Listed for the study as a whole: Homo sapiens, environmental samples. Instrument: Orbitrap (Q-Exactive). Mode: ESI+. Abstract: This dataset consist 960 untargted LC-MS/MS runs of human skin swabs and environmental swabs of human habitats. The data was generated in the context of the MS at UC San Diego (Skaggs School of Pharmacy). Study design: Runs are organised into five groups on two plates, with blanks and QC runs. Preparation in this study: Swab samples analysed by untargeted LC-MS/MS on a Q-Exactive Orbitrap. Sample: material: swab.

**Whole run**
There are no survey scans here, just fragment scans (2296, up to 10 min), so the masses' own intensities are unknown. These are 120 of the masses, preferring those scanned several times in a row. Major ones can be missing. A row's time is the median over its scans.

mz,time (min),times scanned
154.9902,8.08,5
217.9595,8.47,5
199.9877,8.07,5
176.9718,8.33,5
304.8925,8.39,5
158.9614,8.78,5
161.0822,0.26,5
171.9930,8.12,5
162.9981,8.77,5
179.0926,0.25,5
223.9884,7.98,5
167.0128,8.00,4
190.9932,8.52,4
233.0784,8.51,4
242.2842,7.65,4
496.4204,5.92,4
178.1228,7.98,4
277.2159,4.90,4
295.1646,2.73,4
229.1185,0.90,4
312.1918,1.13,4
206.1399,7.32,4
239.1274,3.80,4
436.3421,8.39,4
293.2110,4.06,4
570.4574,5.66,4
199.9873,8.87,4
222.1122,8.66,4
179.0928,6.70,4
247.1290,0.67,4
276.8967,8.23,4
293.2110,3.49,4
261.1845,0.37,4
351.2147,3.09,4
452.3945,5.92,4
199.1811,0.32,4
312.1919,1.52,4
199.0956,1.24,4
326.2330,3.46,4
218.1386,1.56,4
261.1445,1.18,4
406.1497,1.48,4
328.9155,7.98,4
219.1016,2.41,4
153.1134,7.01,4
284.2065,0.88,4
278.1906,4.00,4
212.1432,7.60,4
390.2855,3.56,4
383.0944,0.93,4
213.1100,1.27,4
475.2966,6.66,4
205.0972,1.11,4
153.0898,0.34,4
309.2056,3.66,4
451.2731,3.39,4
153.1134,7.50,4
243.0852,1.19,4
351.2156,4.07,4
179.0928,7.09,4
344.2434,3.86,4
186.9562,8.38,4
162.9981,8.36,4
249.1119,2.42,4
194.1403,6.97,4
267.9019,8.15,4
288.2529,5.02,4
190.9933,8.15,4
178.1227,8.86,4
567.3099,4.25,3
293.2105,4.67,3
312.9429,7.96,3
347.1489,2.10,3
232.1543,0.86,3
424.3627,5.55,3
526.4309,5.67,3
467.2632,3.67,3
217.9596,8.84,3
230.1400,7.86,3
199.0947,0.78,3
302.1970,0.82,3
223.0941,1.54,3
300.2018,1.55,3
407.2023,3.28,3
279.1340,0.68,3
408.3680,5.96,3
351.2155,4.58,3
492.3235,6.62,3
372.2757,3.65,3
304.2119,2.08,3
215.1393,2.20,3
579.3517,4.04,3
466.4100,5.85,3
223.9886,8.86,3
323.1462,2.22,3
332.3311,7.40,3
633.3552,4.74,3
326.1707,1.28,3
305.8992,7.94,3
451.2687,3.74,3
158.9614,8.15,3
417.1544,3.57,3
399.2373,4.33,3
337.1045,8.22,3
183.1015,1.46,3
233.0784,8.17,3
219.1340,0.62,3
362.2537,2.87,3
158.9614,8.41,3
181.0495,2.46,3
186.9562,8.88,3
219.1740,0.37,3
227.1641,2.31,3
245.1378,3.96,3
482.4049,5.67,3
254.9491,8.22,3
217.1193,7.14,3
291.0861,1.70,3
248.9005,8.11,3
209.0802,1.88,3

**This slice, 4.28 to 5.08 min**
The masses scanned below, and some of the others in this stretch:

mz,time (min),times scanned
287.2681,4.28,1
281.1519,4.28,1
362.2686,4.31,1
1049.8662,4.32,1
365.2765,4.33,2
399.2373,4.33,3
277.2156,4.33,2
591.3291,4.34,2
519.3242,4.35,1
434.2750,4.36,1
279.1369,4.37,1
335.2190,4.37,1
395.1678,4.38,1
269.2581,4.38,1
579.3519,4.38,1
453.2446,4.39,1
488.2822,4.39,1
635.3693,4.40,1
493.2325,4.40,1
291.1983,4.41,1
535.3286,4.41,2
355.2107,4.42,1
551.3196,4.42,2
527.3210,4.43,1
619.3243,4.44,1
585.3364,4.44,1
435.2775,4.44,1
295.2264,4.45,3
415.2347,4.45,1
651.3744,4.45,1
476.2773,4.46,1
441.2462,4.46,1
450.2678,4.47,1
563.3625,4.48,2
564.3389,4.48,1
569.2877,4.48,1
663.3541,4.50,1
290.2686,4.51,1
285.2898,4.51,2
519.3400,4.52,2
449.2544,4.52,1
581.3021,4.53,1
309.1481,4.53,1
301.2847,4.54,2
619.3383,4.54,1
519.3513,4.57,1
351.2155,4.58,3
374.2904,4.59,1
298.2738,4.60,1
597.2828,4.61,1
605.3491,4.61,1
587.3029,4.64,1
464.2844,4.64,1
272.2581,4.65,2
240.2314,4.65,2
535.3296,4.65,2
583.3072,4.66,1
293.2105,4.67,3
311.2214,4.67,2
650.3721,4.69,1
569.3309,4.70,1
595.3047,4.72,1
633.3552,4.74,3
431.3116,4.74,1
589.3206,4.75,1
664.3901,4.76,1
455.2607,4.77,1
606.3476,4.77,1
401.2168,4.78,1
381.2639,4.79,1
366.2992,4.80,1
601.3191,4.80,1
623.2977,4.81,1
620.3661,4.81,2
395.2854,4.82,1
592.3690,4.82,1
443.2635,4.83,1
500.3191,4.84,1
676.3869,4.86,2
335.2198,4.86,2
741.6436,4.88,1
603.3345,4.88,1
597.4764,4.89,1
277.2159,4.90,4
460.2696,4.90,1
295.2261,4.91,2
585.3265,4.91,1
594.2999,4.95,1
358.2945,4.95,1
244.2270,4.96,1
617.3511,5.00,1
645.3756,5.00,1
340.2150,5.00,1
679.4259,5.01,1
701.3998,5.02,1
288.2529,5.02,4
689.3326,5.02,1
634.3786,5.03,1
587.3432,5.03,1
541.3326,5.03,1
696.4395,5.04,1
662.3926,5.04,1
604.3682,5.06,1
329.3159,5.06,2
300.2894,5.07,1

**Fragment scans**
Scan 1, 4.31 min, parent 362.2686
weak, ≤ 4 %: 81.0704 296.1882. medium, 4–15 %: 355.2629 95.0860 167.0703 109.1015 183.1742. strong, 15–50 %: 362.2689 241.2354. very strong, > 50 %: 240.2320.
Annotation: Tentative formulas, best first: C22H36NO3+, score 0.60. Under C22H36NO3+: peaks explained: 240.2320 C15H30NO+, 183.1742 C12H23O+, 167.0703 C9H11O3+, 109.1015 C8H13+, 95.0860 C7H11+.

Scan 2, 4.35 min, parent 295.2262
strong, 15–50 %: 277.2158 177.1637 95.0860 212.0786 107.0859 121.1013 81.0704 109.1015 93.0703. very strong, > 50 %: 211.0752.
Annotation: C18H31O3+; most likely C18H30O3 as [M+H]+. No structure assigned.
Annotated peaks: 277.2158: C18H29O2+ | 177.1637: C13H21+ | 121.1013: C9H13+ | 109.1015: C8H13+ | 107.0859: C8H11+ | 95.0860: C7H11+ | 93.0703: C7H9+ | 81.0704: C6H9+

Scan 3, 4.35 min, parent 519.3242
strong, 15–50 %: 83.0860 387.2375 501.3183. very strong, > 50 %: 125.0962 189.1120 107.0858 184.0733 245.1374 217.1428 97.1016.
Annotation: Fragments with one fitting formula: 125.0962 C8H13O+, 107.0858 C8H11+, 97.1016 C7H13+, 83.0860 C6H11+.

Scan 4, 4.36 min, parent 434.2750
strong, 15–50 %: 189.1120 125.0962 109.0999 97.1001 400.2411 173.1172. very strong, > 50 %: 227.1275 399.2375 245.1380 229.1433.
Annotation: C21H40NO8+; most likely C21H36O8 as [M+NH4]+. No structure assigned.
Annotated peaks: 399.2375: C21H35O7+ | 245.1380: C12H21O5+ | 229.1433: C12H21O4+ | 227.1275: C12H19O4+ | 189.1120: C9H17O4+ | 173.1172: C9H17O3+ | 125.0962: C8H13O+

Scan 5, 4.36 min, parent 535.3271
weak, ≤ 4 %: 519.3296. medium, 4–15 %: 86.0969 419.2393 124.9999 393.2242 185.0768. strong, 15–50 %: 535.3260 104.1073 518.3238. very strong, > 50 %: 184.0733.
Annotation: Fragments with one fitting formula: 104.1073 C5H14NO+, 86.0969 C5H12N+.

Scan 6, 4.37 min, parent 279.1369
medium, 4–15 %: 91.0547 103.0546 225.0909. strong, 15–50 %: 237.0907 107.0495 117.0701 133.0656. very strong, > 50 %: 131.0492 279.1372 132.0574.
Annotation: Best ion formula, uncertain: C19H19O2+.
Annotated peaks: 279.1372: precursor | 237.0907: C16H13O2+ | 225.0909: C15H13O2+ | 133.0656: C9H9O+ | 132.0574: C9H8O+• | 131.0492: C9H7O+ | 117.0701: C9H9+ | 107.0495: C7H7O+ | 103.0546: C8H7+ | 91.0547: C7H7+

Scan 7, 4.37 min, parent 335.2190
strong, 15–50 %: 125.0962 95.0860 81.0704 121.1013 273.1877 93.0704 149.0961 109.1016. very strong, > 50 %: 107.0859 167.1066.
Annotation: Fragments with one fitting formula: 125.0962 C8H13O+, 121.1013 C9H13+, 109.1016 C8H13+, 107.0859 C8H11+, 95.0860 C7H11+, 93.0704 C7H9+, 81.0704 C6H9+.

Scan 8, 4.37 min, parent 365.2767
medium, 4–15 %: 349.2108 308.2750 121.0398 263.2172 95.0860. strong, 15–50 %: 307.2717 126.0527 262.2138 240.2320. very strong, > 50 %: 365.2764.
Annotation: Likely Lauramidopropyl betaine, CCCCCCCCCCCC(=O)NCCC[N+](C)(C)CC(=O)[O-] or a close isomer (C19H38N2O3, [M+Na]+).
Annotated peaks: 365.2764: precursor | 307.2717: C17H36N2NaO+ | 262.2138: C15H29NNaO+ | 240.2320: C15H30NO+ | 126.0527: C4H9NNaO2+ | 95.0860: C7H11+

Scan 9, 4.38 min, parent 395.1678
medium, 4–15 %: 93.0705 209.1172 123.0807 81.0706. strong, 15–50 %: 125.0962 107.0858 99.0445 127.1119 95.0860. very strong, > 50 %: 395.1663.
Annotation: Fragments with one fitting formula: 127.1119 C8H15O+, 125.0962 C8H13O+, 123.0807 C8H11O+, 107.0858 C8H11+, 99.0445 C5H7O2+, 95.0860 C7H11+, 93.0705 C7H9+, 81.0706 C6H9+. Tentative formulas, best first: C20H27O8+, score 0.25.

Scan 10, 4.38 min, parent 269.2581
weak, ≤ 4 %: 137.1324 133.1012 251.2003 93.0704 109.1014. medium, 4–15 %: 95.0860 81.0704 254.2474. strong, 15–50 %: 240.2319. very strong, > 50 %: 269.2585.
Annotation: Best ion formula, uncertain: C16H33N2O+.
Annotated peaks: 269.2585: precursor | 240.2319: C15H30NO+ | 137.1324: C10H17+ | 133.1012: C10H13+ | 109.1014: C8H13+ | 95.0860: C7H11+ | 93.0704: C7H9+ | 81.0704: C6H9+

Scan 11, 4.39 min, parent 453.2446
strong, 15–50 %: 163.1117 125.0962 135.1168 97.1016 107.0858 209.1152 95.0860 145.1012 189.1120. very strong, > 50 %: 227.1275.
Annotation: The ion is C22H38NaO8+. Another ion of the same compound would help confirm this.
Annotated peaks: 227.1275: C12H19O4+ | 209.1152: C10H18NaO3+ | 189.1120: C9H17O4+ | 163.1117: C11H15O+ | 145.1012: C11H13+ | 135.1168: C10H15+ | 125.0962: C8H13O+ | 107.0858: C8H11+ | 97.1016: C7H13+ | 95.0860: C7H11+

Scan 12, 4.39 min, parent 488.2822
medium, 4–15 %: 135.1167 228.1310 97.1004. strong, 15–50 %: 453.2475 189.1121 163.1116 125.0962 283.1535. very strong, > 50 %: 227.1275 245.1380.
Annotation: Neutral losses: H2O + NH3 to 453.2475. Fragments with one fitting formula: 135.1167 C10H15+, 125.0962 C8H13O+.

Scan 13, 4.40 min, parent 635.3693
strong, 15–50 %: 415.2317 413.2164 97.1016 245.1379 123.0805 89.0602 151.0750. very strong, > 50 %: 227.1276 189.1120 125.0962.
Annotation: Fragments with one fitting formula: 125.0962 C8H13O+, 123.0805 C8H11O+, 97.1016 C7H13+, 89.0602 C4H9O2+.

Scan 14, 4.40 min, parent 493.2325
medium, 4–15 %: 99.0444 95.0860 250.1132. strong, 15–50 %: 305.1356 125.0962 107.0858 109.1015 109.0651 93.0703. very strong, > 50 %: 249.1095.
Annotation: Fragments with one fitting formula: 125.0962 C8H13O+, 109.1015 C8H13+, 109.0651 C7H9O+, 107.0858 C8H11+, 99.0444 C5H7O2+, 95.0860 C7H11+, 93.0703 C7H9+.

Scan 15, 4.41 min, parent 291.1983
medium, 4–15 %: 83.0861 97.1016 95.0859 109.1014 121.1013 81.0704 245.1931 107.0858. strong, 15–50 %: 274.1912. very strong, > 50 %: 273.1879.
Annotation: Neutral losses: H2O to 273.1879. Tentative formulas, best first: C15H31O3S+, score 0.77. Top candidate: [M+H]+ of C15H30O3S. Under C15H31O3S+: assigned ions: 273.1879 C15H29O2S+, 245.1931 C14H29OS+, 121.1013 C9H13+, 109.1014 C8H13+, 107.0858 C8H11+, 97.1016 C7H13+, 95.0859 C7H11+, 83.0861 C6H11+, 81.0704 C6H9+.

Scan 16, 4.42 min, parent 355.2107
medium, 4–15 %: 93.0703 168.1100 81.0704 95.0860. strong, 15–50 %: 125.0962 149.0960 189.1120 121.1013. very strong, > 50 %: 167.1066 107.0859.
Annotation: C19H31O6+; most likely C19H30O6 as [M+H]+. No structure assigned.
Annotated peaks: 189.1120: C9H17O4+ | 167.1066: C10H15O2+ | 149.0960: C10H13O+ | 125.0962: C8H13O+ | 121.1013: C9H13+ | 107.0859: C8H11+ | 95.0860: C7H11+ | 93.0703: C7H9+ | 81.0704: C6H9+

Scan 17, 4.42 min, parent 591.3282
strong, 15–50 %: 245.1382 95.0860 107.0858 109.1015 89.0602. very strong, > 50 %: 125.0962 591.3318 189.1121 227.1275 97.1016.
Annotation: Fragments with one fitting formula: 125.0962 C8H13O+, 109.1015 C8H13+, 107.0858 C8H11+, 97.1016 C7H13+, 95.0860 C7H11+, 89.0602 C4H9O2+. Tentative formulas, best first: C34H48NaO7+, score 0.10; C31H47N2O9+, score 0.09.

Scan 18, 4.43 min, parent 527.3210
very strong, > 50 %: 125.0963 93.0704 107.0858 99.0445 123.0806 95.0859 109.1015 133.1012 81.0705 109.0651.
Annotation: Best ion formula, uncertain: C28H47O9+. Another ion of the same compound would help confirm this.
Annotated peaks: 133.1012: C10H13+ | 125.0963: C8H13O+ | 123.0806: C8H11O+ | 109.1015: C8H13+ | 109.0651: C7H9O+ | 107.0858: C8H11+ | 99.0445: C5H7O2+ | 95.0859: C7H11+ | 93.0704: C7H9+ | 81.0705: C6H9+

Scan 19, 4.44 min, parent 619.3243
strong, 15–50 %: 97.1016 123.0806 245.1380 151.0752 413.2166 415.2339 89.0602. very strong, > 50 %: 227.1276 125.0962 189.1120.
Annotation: Fragments with one fitting formula: 125.0962 C8H13O+, 123.0806 C8H11O+, 97.1016 C7H13+, 89.0602 C4H9O2+. Tentative formulas, best first: C37H47O8+, score 0.19.

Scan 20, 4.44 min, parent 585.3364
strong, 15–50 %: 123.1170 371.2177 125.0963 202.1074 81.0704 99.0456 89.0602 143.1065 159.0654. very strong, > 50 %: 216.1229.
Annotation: Fragments with one fitting formula: 125.0963 C8H13O+, 123.1170 C9H15+, 89.0602 C4H9O2+, 81.0704 C6H9+. Tentative formulas, best first: C29H49N2O10+, score 0.12.

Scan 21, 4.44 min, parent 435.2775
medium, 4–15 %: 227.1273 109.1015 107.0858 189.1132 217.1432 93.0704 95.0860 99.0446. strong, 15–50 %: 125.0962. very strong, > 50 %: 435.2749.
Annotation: Best ion formula, uncertain: C21H40NO8+. What was isolated is the M+1 isotope of that ion.

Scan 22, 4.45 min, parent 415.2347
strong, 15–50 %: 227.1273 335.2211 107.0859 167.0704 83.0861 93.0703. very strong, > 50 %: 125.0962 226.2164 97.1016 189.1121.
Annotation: Best ion formula, uncertain: C21H35O8+. This scan alone may not settle the call.
Annotated peaks: 335.2211: C20H31O4+ | 227.1273: C12H19O4+ | 189.1121: C9H17O4+ | 167.0704: C9H11O3+ | 125.0962: C8H13O+ | 107.0859: C8H11+ | 97.1016: C7H13+ | 93.0703: C7H9+ | 83.0861: C6H11+

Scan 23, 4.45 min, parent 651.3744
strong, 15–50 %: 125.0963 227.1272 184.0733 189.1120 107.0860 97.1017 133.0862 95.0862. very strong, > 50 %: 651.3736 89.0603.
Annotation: Fragments with one fitting formula: 133.0862 C6H13O3+, 125.0963 C8H13O+, 107.0860 C8H11+, 97.1017 C7H13+, 95.0862 C7H11+, 89.0603 C4H9O2+.

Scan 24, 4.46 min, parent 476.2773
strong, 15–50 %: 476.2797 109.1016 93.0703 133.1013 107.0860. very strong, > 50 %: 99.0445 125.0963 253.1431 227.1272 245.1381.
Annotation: Tentative formulas, best first: C23H43NO7P+, score 0.54. Top candidate: [M+H]+ of C23H42NO7P. Under C23H43NO7P+: fragment formulas: 253.1431 C14H21O4+, 227.1272 C12H19O4+, 133.1013 C10H13+, 125.0963 C8H13O+, 109.1016 C8H13+, 107.0860 C8H11+, 99.0445 C5H7O2+, 93.0703 C7H9+.

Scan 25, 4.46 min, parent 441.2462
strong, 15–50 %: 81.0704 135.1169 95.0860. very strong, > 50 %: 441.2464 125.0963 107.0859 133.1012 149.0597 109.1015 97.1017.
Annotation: Best ion formula, uncertain: C23H37O8+.
Annotated peaks: 441.2464: precursor | 149.0597: C9H9O2+ | 135.1169: C10H15+ | 133.1012: C10H13+ | 125.0963: C8H13O+ | 109.1015: C8H13+ | 107.0859: C8H11+ | 97.1017: C7H13+ | 95.0860: C7H11+ | 81.0704: C6H9+

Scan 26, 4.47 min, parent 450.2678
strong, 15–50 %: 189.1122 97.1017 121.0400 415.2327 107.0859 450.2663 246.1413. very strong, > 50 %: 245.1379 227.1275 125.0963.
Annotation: Best ion formula, uncertain: C21H40NO9+.
Annotated peaks: 450.2663: precursor | 415.2327: C21H35O8+ | 245.1379: C12H21O5+ | 227.1275: C12H19O4+ | 189.1122: C9H17O4+ | 125.0963: C8H13O+ | 107.0859: C8H11+ | 97.1017: C7H13+

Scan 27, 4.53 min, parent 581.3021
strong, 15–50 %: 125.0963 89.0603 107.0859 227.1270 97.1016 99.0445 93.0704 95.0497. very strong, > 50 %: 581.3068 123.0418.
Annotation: Fragments with one fitting formula: 125.0963 C8H13O+, 107.0859 C8H11+, 99.0445 C5H7O2+, 97.1016 C7H13+, 95.0497 C6H7O+, 93.0704 C7H9+, 89.0603 C4H9O2+.

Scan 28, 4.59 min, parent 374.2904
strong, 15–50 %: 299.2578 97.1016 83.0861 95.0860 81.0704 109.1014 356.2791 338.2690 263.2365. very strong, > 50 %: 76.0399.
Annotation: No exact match. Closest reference: 3-hydroxyhexadecanoyl glycine, CCCCCCCCCCCCCC(O)CC(=O)NCC(=O)O ([M+H]+ 330.2639), shifted by +44.0262 (+C2H4O). Formula C20H39NO5, [M+H]+. The link is tentative.
Annotated peaks: 356.2791: C20H38NO4+ | 263.2365: C18H31O+ | 109.1014: C8H13+ | 97.1016: C7H13+ | 95.0860: C7H11+ | 83.0861: C6H11+ | 81.0704: C6H9+ | 76.0399: C2H6NO2+

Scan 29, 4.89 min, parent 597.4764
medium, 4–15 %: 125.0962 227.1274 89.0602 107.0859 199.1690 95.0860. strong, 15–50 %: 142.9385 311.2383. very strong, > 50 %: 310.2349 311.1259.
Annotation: Fragments with one fitting formula: 125.0962 C8H13O+, 107.0859 C8H11+, 95.0860 C7H11+, 89.0602 C4H9O2+.

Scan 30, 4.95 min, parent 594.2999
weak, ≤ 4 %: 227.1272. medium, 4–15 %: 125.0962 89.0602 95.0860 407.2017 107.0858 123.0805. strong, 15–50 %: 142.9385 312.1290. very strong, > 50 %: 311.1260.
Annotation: Fragments with one fitting formula: 125.0962 C8H13O+, 89.0602 C4H9O2+.

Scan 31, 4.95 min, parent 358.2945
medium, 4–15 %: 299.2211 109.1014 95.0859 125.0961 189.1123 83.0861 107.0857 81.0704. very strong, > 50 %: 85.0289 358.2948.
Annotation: Lipid: CAR 13:0 (C20H39NO4, [M+H]+). The spectrum gives chain length, not branching or attachment site.
Annotated peaks: 358.2948: precursor | 299.2211: C17H31O4+ | 189.1123: C9H17O4+ | 125.0961: C8H13O+ | 109.1014: C8H13+ | 107.0857: C8H11+ | 95.0859: C7H11+ | 85.0289: C4H5O2+ | 83.0861: C6H11+ | 81.0704: C6H9+

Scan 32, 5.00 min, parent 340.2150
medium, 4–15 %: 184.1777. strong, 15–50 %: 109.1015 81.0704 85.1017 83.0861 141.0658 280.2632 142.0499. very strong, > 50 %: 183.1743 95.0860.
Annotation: Best ion formula, uncertain: C15H34NO5S+. Another ion of the same compound would help confirm this.
Annotated peaks: 183.1743: C12H23O+ | 109.1015: C8H13+ | 95.0860: C7H11+ | 85.1017: C6H13+ | 83.0861: C6H11+ | 81.0704: C6H9+

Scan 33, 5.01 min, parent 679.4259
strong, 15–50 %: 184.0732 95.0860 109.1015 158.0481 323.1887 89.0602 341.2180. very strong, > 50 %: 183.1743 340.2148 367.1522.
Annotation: The ion at 340.2148 would be the monomer if this is a proton-bound dimer. Fragments with one fitting formula: 109.1015 C8H13+, 95.0860 C7H11+, 89.0602 C4H9O2+.

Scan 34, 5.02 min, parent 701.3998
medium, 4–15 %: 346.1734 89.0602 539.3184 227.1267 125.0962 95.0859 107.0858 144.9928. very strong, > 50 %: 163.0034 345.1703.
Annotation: Fragments with one fitting formula: 89.0602 C4H9O2+. Tentative formulas, best first: C38H57N2O10+, score 0.11.

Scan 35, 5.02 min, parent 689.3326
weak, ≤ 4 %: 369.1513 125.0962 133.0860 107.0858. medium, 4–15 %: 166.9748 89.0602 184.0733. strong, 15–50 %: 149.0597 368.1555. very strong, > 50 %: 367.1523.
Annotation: Best ion formula, uncertain: C40H49O10+. Another ion of the same compound would help confirm this.

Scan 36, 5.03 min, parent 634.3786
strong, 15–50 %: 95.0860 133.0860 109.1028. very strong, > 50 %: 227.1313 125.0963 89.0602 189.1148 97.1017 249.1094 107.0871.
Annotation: Best ion formula, uncertain: C31H56NO12+.
Annotated peaks: 227.1313: C15H17NO+• | 189.1148: C12H15NO+• | 133.0860: C6H13O3+ | 125.0963: C8H13O+ | 97.1017: C7H13+ | 95.0860: C7H11+ | 89.0602: C4H9O2+

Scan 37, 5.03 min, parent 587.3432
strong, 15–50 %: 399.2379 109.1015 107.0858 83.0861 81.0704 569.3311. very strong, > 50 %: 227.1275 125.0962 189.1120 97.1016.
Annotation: Best ion formula, uncertain: C30H51O11+.
Annotated peaks: 569.3311: C30H49O10+ | 399.2379: C21H35O7+ | 227.1275: C12H19O4+ | 189.1120: C9H17O4+ | 125.0962: C8H13O+ | 109.1015: C8H13+ | 107.0858: C8H11+ | 97.1016: C7H13+ | 83.0861: C6H11+ | 81.0704: C6H9+

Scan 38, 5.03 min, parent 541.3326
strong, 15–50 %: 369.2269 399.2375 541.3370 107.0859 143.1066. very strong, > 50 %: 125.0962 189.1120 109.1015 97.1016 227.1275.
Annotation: Tentative formulas, best first: C24H49N2O11+, score 0.76; C27H50NaO9+, score 0.17. Under C24H49N2O11+: assigned ions: 399.2375 C21H35O7+, 227.1275 C12H19O4+, 189.1120 C9H17O4+, 143.1066 C8H15O2+, 125.0962 C8H13O+, 109.1015 C8H13+, 107.0859 C8H11+, 97.1016 C7H13+.

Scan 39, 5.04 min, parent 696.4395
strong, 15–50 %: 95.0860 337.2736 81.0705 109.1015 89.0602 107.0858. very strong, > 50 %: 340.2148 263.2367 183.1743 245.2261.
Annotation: Fragments with one fitting formula: 109.1015 C8H13+, 107.0858 C8H11+, 95.0860 C7H11+, 89.0602 C4H9O2+, 81.0705 C6H9+.

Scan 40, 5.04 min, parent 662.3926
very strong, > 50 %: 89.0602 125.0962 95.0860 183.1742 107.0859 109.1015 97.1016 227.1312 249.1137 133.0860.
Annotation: Fragments with one fitting formula: 133.0860 C6H13O3+, 125.0962 C8H13O+, 109.1015 C8H13+, 107.0859 C8H11+, 97.1016 C7H13+, 95.0860 C7H11+, 89.0602 C4H9O2+. Tentative formulas, best first: C29H60NO15+, score 0.27; C33H60NO10S+, score 0.10.

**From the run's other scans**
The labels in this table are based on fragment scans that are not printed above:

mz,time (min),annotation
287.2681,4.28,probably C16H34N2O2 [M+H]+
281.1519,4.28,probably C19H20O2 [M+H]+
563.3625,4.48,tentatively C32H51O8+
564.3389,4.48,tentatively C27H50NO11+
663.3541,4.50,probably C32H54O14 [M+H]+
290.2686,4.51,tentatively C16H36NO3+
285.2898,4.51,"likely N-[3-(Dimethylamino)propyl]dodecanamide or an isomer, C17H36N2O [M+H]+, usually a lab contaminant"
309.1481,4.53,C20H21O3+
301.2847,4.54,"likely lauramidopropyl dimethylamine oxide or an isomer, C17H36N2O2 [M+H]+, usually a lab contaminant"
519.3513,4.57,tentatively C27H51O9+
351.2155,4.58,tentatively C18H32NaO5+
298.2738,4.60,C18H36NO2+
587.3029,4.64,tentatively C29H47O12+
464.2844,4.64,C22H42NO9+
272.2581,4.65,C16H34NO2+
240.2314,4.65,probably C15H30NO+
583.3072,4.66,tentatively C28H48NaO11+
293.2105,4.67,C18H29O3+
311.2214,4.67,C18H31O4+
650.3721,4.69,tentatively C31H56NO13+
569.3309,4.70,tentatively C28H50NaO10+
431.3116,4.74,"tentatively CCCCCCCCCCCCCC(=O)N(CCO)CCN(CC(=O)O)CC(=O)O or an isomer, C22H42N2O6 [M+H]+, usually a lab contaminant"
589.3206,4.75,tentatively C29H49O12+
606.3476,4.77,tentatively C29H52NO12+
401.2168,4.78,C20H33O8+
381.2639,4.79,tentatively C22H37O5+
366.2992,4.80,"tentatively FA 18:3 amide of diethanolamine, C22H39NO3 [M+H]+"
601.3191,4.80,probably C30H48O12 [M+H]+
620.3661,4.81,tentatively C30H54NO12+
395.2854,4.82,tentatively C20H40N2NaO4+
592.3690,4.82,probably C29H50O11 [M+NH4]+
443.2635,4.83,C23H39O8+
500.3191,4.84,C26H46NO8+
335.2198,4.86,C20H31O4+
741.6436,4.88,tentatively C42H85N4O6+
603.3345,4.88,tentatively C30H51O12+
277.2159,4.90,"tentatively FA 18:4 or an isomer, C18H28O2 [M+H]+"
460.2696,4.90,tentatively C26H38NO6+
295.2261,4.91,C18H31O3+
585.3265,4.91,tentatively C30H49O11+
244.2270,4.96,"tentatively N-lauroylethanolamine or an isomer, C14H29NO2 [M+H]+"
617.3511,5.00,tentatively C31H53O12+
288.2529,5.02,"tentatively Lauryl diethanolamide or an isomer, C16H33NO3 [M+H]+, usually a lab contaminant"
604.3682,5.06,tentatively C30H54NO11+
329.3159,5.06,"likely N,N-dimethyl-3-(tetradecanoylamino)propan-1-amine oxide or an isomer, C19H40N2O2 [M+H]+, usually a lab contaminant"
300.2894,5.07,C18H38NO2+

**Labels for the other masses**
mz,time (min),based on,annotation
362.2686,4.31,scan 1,no label
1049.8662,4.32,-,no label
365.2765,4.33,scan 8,"likely Lauramidopropyl betaine or an isomer, C19H38N2O3 [M+Na]+, usually a lab contaminant"
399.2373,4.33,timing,probably [M+H-H2O]+ of the molecule that gives 434.2750 (C21H36O8)
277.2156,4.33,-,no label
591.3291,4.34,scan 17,no label
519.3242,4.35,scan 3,no label
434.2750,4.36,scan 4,probably C21H36O8 [M+NH4]+
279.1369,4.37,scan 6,tentatively C19H19O2+
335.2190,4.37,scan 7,no label
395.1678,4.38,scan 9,no label
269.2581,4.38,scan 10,tentatively C16H33N2O+
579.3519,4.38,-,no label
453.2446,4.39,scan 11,probably C22H38NaO8+
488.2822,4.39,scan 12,no label
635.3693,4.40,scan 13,no label
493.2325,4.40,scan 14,no label
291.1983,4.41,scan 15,no label
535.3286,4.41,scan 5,no label
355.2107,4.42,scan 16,probably C19H30O6 [M+H]+
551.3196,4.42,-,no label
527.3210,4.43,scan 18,tentatively C28H47O9+
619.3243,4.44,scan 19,no label
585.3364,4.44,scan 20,no label
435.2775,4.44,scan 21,perhaps an isotope peak of C21H40NO8+
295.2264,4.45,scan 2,probably C18H30O3 [M+H]+
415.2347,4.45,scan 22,tentatively C21H35O8+
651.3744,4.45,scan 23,no label
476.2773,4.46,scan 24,no label
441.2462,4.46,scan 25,tentatively C23H37O8+
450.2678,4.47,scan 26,tentatively C21H40NO9+
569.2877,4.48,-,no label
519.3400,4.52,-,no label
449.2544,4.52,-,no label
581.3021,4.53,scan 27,no label
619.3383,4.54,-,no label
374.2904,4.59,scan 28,probably C20H39NO5 [M+H]+
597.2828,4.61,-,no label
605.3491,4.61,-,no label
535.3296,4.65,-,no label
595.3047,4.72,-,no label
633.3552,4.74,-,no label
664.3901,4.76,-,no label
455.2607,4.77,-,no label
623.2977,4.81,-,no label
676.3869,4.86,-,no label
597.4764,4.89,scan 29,no label
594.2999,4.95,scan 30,no label
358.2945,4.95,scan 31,"CAR 13:0, C20H39NO4 [M+H]+"
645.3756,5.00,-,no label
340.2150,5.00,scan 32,tentatively C15H34NO5S+
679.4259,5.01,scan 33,no label
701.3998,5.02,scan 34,no label
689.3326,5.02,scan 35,tentatively C40H49O10+
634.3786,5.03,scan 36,tentatively C31H56NO12+
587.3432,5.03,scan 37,tentatively C30H51O11+
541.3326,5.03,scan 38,no label
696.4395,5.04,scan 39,no label
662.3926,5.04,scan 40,no label

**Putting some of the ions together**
- At 4.36 min, 2 masses probably come from one molecule, C21H36O8: 434.2750 [M+NH4]+ and 399.2373 [M+H-H2O]+.